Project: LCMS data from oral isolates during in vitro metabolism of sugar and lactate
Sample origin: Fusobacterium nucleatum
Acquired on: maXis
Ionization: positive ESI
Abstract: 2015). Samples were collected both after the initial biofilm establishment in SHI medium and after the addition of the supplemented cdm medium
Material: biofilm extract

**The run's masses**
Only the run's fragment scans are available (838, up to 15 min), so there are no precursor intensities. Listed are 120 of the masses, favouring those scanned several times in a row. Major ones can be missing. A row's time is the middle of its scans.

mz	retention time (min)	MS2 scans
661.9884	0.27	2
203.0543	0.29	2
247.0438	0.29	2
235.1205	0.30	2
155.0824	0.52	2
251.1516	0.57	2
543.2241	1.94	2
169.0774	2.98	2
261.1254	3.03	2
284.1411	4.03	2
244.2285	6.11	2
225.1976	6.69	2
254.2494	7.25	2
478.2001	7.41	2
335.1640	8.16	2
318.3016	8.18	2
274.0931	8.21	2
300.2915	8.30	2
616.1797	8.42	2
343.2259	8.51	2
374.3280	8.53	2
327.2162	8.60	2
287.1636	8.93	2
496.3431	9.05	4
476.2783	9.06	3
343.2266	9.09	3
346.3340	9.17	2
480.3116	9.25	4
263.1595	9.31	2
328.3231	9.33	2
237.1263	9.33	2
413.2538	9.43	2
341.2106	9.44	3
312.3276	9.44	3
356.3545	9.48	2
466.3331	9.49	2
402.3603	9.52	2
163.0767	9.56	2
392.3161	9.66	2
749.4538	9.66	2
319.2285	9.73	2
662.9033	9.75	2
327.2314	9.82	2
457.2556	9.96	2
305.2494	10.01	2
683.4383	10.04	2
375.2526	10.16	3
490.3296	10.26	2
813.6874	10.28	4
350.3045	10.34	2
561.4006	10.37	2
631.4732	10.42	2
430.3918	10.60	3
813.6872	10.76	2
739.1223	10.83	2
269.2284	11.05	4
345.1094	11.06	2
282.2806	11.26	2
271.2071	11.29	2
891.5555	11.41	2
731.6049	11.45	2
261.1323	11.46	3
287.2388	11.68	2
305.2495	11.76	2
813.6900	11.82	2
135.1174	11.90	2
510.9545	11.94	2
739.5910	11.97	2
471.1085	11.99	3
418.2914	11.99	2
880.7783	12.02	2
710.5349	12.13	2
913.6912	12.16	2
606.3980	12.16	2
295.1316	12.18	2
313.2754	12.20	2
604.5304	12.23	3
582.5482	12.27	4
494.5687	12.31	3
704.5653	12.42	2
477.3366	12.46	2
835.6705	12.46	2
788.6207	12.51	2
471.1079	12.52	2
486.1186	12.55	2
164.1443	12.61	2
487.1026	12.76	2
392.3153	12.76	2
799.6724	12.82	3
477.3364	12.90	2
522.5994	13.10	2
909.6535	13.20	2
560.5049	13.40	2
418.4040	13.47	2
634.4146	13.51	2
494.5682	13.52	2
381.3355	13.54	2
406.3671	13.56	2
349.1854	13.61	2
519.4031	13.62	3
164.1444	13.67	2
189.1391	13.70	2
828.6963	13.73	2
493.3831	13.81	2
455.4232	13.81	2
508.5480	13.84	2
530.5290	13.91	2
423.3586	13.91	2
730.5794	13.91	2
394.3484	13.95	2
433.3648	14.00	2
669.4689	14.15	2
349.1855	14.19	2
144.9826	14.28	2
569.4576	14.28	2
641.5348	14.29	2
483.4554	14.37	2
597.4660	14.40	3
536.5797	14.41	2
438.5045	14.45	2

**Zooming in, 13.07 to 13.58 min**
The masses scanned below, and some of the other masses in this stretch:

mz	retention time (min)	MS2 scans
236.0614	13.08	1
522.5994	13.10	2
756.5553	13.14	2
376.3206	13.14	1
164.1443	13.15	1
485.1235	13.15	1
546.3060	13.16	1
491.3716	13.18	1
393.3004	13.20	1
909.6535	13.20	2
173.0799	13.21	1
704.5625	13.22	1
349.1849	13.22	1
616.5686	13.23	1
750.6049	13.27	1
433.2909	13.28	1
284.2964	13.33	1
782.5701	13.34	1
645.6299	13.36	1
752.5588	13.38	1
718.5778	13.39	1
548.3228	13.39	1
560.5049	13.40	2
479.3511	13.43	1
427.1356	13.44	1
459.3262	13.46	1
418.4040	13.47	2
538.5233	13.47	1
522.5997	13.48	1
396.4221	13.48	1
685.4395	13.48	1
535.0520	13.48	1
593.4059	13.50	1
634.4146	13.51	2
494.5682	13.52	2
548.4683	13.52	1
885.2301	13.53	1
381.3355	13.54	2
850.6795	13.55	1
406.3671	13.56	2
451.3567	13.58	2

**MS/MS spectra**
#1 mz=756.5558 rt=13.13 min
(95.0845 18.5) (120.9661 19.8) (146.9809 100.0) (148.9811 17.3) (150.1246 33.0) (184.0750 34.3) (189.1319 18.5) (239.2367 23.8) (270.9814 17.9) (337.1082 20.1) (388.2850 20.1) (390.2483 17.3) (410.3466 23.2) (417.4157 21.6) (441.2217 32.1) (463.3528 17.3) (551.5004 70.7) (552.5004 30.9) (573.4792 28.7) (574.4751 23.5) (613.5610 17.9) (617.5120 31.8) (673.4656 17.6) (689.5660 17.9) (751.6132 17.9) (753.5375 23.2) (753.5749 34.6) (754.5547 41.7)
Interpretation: Tentative composition C42H79NO8P+. A better scan would help confirm this.

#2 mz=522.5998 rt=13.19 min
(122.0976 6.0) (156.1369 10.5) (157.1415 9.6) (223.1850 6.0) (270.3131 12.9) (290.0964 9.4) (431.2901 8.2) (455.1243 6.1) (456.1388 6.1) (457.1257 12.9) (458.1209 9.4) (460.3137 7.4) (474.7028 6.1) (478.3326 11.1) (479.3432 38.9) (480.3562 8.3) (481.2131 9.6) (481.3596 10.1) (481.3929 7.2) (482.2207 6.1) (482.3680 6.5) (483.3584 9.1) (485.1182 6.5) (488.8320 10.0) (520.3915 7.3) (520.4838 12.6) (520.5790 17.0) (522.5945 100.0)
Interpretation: Tentative composition C36H76N+.

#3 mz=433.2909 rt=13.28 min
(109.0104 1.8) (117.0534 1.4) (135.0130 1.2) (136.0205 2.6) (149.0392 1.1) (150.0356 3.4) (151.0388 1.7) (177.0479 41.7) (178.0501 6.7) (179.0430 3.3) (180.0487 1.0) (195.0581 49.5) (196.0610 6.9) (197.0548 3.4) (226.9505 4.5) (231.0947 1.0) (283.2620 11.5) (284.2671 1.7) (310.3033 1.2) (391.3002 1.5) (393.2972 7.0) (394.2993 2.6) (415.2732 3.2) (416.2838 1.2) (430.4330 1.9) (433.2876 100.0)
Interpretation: C25H41N2O2S+; most likely C25H40N2O2S as [M+H]+. No structure assigned. Class: Benzothiazoles.
Assigned peaks:
  433.2876 = C25H41N2O2S+ precursor
  415.2732 = C25H39N2OS+ (loss of H2O)
  283.2620 = C18H35O2+ (loss of C7H6N2S)
  195.0581 = C9H11N2OS+
  177.0479 = C9H9N2S+
  150.0356 = C8H8NS+
  136.0205 = C7H6NS+
Chance of each structure for C25H40N2O2S [M+H]+:
  CCCCCCCCCCCCCCCC(=O)OCCNc1nc2ccccc2s1 (in silico) 0.12
  not listed 0.88

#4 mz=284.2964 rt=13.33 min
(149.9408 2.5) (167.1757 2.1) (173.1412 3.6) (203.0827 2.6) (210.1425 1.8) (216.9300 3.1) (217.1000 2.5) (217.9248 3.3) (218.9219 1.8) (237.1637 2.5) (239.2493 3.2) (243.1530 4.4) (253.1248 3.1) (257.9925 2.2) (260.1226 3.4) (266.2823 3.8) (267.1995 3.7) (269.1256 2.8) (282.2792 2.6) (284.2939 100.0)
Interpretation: Tentative composition C18H38NO+.

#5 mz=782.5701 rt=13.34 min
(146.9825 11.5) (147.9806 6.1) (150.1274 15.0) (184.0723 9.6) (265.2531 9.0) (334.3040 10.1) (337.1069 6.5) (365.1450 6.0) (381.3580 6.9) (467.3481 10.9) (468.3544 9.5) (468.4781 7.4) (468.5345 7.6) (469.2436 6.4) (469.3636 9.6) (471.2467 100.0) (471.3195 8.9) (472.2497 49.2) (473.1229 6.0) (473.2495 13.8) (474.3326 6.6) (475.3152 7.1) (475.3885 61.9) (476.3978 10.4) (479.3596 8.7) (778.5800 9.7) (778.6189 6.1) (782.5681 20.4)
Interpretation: A weak lead: PC 36:4, C44H80NO8P, [M+H]+. A better scan would help confirm this.
Assigned peaks:
  782.5681 = C44H81NO8P+ precursor
  475.3885 = C27H56O4P+
  475.3152 = C25H48O6P+
  474.3326 = C25H49NO5P+
  471.3195 = C26H48O5P+
  471.2467 = C24H40O7P+
  468.4781 = C30H62NO2+
  467.3481 = C24H52O6P+
  265.2531 = C18H33O+
  184.0723 = C5H15NO4P+
  150.1274 = C10H16N+
  147.9806 = C3H3NO4P+
  146.9825 = C4H4O4P+

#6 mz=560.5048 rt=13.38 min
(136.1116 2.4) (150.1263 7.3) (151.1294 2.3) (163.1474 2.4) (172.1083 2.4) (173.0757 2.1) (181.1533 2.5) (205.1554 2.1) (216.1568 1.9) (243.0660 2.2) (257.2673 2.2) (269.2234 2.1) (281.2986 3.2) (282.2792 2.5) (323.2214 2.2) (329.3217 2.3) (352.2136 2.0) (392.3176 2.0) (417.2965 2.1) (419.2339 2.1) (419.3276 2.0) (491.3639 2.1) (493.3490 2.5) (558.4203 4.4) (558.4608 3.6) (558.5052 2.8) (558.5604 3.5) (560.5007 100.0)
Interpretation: The ion is C34H67NNaO3+. This ion alone may not settle the call.

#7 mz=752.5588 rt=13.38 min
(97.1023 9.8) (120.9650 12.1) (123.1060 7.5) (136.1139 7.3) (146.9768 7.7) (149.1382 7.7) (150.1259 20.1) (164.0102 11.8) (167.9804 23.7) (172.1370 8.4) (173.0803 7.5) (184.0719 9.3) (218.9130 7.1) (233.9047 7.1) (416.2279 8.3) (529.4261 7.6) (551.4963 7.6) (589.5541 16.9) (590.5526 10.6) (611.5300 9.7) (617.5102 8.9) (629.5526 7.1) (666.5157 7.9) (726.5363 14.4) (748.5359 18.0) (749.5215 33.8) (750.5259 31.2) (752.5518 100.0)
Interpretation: Tentative composition C41H80NNaO7P+. Class: Glycerophospholipids. This ion alone may not settle the call.
Assigned peaks:
  752.5518 = C41H80NNaO7P+ precursor
  629.5526 = C39H74NaO4+ (loss of C2H6NO3P)
  529.4261 = C32H58NaO4+
  173.0803 = C8H13O4+
  167.9804 = C4H4NNaO3P+
  97.1023 = C7H13+

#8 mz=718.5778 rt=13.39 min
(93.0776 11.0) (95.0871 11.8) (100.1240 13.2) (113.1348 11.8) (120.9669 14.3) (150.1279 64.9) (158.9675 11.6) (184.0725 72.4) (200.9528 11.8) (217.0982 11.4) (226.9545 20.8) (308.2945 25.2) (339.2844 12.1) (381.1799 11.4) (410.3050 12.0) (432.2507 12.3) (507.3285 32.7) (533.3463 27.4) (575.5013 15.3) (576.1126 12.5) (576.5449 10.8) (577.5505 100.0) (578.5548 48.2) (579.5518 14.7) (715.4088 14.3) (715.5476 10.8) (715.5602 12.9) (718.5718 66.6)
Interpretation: Level 3: PC O-32:1 | C40H80NO7P | [M+H]+.
Assigned peaks:
  718.5718 = C40H81NO7P+ precursor
  577.5505 = C38H73O3+ (loss of C2H8NO4P)
  576.5449 = C34H75NO3P+ (loss of C6H6O4)
  575.5013 = C37H67O4+
  410.3050 = C20H45NO5P+
  308.2945 = C20H38NO+
  184.0725 = C5H15NO4P+
  158.9675 = CH4O7P+
  150.1279 = C10H16N+
  120.9669 = C2H2O4P+
  95.0871 = C7H11+

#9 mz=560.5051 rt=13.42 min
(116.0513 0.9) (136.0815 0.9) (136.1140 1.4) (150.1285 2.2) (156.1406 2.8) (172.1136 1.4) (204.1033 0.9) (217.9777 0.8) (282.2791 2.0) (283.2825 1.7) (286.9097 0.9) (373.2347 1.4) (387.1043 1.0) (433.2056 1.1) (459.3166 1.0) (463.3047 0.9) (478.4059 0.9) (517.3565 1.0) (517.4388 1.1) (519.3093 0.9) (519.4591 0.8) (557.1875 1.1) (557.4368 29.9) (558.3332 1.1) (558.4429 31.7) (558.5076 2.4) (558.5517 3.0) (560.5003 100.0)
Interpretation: Tentative composition C34H67NNaO3+. This ion alone may not settle the call.

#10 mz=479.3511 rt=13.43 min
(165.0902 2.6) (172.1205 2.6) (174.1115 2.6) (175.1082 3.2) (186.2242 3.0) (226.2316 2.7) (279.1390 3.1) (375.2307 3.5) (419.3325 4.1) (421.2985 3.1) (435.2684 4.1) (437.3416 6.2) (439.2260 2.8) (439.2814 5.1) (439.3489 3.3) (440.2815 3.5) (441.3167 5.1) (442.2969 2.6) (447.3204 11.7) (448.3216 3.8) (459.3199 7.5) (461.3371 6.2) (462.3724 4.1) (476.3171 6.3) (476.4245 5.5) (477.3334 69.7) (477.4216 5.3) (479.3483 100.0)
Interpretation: Tentative composition C30H48NaO3+.

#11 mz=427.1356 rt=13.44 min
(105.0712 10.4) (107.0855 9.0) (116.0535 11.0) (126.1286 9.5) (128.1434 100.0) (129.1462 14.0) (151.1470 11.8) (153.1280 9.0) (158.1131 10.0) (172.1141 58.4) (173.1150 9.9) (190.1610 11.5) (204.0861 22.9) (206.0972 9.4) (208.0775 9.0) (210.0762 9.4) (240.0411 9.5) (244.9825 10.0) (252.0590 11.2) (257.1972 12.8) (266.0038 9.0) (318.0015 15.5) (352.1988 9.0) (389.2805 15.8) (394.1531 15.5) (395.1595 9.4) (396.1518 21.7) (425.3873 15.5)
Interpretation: Low-mass fragments fit 128.1434 C8H18N+, 126.1286 C8H16N+.

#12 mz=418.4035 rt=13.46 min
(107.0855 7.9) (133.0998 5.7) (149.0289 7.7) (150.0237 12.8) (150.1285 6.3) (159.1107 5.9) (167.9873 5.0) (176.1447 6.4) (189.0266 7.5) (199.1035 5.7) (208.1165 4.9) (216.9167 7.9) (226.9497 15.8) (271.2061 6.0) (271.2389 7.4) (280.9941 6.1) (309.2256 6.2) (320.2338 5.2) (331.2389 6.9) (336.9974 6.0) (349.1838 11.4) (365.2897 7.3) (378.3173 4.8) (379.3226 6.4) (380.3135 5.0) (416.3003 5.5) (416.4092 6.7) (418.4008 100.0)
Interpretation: Tentative composition C26H53NNaO+. This ion alone may not settle the call.

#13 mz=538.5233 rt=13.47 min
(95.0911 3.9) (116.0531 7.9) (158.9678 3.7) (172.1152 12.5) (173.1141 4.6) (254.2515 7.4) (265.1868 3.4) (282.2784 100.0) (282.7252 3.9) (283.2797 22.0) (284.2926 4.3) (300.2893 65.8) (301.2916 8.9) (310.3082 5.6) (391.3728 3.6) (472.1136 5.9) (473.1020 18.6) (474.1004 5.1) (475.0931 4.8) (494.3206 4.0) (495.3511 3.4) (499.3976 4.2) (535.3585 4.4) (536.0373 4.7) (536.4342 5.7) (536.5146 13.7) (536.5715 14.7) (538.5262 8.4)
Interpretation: The ion is C34H68NO3+. Class: Fatty Acyls.
Assigned peaks:
  310.3082 = C20H40NO+
  300.2893 = C18H38NO2+
  284.2926 = C18H38NO+
  282.2784 = C18H36NO+

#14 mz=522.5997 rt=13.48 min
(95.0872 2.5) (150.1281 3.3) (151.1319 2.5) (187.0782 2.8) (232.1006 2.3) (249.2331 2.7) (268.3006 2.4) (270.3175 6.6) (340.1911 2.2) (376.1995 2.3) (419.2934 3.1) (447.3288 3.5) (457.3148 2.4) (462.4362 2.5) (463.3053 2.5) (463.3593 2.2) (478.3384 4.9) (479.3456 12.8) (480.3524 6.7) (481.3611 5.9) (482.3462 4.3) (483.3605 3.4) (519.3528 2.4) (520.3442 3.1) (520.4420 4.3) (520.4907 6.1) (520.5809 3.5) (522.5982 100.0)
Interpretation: Tentative composition C36H76N+.

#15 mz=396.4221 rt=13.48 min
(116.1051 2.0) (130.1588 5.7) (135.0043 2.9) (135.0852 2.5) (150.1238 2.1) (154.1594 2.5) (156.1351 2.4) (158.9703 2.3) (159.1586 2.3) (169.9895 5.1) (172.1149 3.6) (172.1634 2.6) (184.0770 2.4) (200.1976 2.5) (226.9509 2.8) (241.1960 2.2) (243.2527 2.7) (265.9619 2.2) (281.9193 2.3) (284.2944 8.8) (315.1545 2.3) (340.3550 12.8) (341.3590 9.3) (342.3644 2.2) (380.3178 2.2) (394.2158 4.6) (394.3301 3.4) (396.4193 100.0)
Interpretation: Tentative composition C26H54NO+.

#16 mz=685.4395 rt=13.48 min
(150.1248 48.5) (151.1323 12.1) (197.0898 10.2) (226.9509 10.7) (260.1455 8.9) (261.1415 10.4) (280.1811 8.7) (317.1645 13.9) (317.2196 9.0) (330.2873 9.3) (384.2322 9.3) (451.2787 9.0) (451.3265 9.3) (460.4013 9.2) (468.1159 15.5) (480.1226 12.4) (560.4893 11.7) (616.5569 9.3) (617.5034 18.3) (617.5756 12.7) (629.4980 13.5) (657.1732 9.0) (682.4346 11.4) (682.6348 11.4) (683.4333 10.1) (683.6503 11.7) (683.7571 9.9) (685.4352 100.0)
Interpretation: The ion is C42H63NaO4P+. This ion alone may not settle the call. Much of the strong signal is not assigned to this ion.

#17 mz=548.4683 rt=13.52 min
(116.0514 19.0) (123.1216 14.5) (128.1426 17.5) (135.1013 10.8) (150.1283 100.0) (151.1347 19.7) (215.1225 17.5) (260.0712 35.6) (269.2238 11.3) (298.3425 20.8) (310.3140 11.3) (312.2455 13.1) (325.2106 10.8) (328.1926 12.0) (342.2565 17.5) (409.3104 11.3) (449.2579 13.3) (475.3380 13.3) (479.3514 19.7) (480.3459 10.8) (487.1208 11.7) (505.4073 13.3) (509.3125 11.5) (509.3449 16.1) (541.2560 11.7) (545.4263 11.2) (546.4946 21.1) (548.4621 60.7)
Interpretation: Low-mass fragments fit 150.1283 C10H16N+, 128.1426 C8H18N+.

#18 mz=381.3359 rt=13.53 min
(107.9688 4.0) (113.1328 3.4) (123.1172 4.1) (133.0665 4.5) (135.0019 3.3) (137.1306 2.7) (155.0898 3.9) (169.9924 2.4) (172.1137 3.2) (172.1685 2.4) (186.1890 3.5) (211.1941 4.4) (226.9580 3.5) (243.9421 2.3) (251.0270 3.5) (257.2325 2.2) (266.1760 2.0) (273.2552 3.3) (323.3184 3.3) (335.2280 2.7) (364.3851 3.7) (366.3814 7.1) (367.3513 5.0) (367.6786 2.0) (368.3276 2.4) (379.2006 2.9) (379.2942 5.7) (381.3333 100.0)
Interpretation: Low-mass fragments fit 123.1172 C9H15+, 113.1328 C8H17+.

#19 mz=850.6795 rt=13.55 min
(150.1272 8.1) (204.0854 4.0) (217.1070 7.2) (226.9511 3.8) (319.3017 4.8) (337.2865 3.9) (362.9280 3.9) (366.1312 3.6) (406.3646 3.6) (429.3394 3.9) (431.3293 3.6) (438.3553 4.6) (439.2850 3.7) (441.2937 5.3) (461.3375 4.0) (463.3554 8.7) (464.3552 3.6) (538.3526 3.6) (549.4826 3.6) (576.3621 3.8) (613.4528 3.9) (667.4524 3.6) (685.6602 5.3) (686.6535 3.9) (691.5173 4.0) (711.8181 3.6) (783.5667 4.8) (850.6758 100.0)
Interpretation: A weak lead: HexCer 42:1;O3, C48H93NO9, [M+Na]+. This ion alone may not settle the call.
Assigned peaks:
  850.6758 = C48H93NNaO9+ precursor
  691.5173 = C39H72NaO8+ (loss of C9H21NO)
  319.3017 = C22H39O+
  217.1070 = C10H17O5+
  150.1272 = C10H16N+

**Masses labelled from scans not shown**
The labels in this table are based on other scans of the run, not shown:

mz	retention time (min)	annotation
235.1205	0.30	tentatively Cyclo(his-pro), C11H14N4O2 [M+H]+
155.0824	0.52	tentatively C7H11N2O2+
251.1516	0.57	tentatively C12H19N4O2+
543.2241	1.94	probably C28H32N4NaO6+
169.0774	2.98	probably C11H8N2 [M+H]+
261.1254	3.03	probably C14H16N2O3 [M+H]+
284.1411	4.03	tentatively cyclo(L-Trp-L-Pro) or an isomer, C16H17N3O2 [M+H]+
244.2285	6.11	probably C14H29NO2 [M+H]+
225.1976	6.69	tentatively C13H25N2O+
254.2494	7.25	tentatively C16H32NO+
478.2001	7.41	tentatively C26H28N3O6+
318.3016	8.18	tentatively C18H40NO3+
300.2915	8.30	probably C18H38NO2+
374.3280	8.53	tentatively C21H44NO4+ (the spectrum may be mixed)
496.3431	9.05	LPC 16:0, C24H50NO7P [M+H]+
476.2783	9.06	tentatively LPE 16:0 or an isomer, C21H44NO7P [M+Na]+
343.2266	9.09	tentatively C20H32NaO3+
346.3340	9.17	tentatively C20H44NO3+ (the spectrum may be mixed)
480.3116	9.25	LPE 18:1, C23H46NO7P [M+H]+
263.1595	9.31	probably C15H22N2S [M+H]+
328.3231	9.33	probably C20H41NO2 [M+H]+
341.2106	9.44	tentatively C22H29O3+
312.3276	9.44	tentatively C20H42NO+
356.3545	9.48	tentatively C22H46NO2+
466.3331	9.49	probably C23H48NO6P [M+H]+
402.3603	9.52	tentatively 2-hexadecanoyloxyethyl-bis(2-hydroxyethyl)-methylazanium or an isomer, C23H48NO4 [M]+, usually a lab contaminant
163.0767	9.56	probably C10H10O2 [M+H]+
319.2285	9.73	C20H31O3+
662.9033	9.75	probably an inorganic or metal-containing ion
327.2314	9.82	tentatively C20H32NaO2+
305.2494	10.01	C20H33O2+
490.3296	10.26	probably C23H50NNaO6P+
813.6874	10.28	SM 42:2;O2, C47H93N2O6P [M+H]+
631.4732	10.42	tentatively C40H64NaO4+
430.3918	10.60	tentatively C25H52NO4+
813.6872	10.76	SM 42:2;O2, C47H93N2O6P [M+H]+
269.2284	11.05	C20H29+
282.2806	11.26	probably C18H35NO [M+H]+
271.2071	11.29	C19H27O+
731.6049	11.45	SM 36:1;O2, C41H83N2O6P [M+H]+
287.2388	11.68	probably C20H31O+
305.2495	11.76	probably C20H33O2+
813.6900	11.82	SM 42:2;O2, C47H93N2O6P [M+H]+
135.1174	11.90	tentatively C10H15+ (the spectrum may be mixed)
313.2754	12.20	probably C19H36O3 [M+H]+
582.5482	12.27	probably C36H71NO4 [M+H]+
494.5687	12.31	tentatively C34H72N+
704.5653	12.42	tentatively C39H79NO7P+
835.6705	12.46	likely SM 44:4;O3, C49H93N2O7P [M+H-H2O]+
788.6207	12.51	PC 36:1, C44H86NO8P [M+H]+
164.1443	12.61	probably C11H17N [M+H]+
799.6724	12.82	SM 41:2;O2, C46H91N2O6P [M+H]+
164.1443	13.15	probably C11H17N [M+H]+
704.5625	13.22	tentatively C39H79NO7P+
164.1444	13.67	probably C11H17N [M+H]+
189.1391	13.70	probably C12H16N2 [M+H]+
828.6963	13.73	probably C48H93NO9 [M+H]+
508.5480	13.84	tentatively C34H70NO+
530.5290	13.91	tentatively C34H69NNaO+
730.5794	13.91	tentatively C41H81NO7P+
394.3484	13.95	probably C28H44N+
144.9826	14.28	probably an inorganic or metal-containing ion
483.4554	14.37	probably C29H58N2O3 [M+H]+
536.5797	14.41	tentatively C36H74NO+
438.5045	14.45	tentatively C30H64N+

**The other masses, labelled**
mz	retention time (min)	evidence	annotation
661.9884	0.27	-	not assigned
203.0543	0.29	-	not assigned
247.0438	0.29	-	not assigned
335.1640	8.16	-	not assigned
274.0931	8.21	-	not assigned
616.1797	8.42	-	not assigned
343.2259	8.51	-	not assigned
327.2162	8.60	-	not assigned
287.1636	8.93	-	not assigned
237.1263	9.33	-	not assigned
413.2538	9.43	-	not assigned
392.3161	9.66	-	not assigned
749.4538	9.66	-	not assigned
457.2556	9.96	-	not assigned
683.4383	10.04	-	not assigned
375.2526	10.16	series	likely an ethoxylated polymer, in a series with steps of C2H4O
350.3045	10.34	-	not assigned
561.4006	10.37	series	likely an ethoxylated polymer, in a series with steps of C2H4O
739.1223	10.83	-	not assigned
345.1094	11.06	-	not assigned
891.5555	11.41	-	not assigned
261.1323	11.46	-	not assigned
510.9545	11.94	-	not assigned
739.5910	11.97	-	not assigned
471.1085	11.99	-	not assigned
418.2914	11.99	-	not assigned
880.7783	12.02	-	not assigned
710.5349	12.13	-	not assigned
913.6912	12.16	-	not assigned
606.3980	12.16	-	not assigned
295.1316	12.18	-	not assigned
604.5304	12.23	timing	probably [M+Na]+ of the molecule that gives 582.5482 (C36H71NO4)
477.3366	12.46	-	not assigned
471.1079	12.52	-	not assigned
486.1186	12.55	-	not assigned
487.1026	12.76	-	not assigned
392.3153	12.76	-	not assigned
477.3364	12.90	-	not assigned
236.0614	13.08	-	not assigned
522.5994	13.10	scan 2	tentatively C36H76N+
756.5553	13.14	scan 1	tentatively C42H79NO8P+
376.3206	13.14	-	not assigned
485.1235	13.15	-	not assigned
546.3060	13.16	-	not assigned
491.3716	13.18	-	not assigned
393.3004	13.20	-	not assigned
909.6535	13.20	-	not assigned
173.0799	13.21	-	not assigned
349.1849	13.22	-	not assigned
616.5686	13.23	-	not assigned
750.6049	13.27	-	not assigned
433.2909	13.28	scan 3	probably C25H40N2O2S [M+H]+
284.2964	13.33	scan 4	tentatively C18H38NO+
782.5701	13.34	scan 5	tentatively PC 36:4, C44H80NO8P [M+H]+
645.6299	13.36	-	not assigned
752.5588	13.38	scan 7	tentatively C41H80NNaO7P+
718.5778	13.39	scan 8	PC O-32:1, C40H80NO7P [M+H]+
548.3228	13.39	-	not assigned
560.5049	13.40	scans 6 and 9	probably C34H67NNaO3+
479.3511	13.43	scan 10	tentatively C30H48NaO3+
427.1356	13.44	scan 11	not assigned
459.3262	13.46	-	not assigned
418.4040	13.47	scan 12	tentatively C26H53NNaO+
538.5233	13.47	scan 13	C34H68NO3+
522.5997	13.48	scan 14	tentatively C36H76N+
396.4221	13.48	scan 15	tentatively C26H54NO+
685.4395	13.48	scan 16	probably C42H63NaO4P+ (the spectrum may be mixed)
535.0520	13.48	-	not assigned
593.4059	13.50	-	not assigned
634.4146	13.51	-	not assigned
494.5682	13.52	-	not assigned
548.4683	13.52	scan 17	not assigned
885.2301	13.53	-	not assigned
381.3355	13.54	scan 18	not assigned
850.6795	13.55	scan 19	tentatively HexCer 42:1;O3, C48H93NO9 [M+Na]+
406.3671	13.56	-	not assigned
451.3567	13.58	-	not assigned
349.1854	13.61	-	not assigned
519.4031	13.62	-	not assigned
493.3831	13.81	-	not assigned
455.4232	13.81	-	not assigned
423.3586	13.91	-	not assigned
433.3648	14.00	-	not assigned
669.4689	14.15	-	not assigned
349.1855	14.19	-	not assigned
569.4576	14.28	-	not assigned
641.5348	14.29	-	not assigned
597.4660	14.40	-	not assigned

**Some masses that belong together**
- At 12.27 min, 2 masses probably come from one molecule, C36H71NO4: 582.5482 [M+H]+ and 604.5304 [M+Na]+.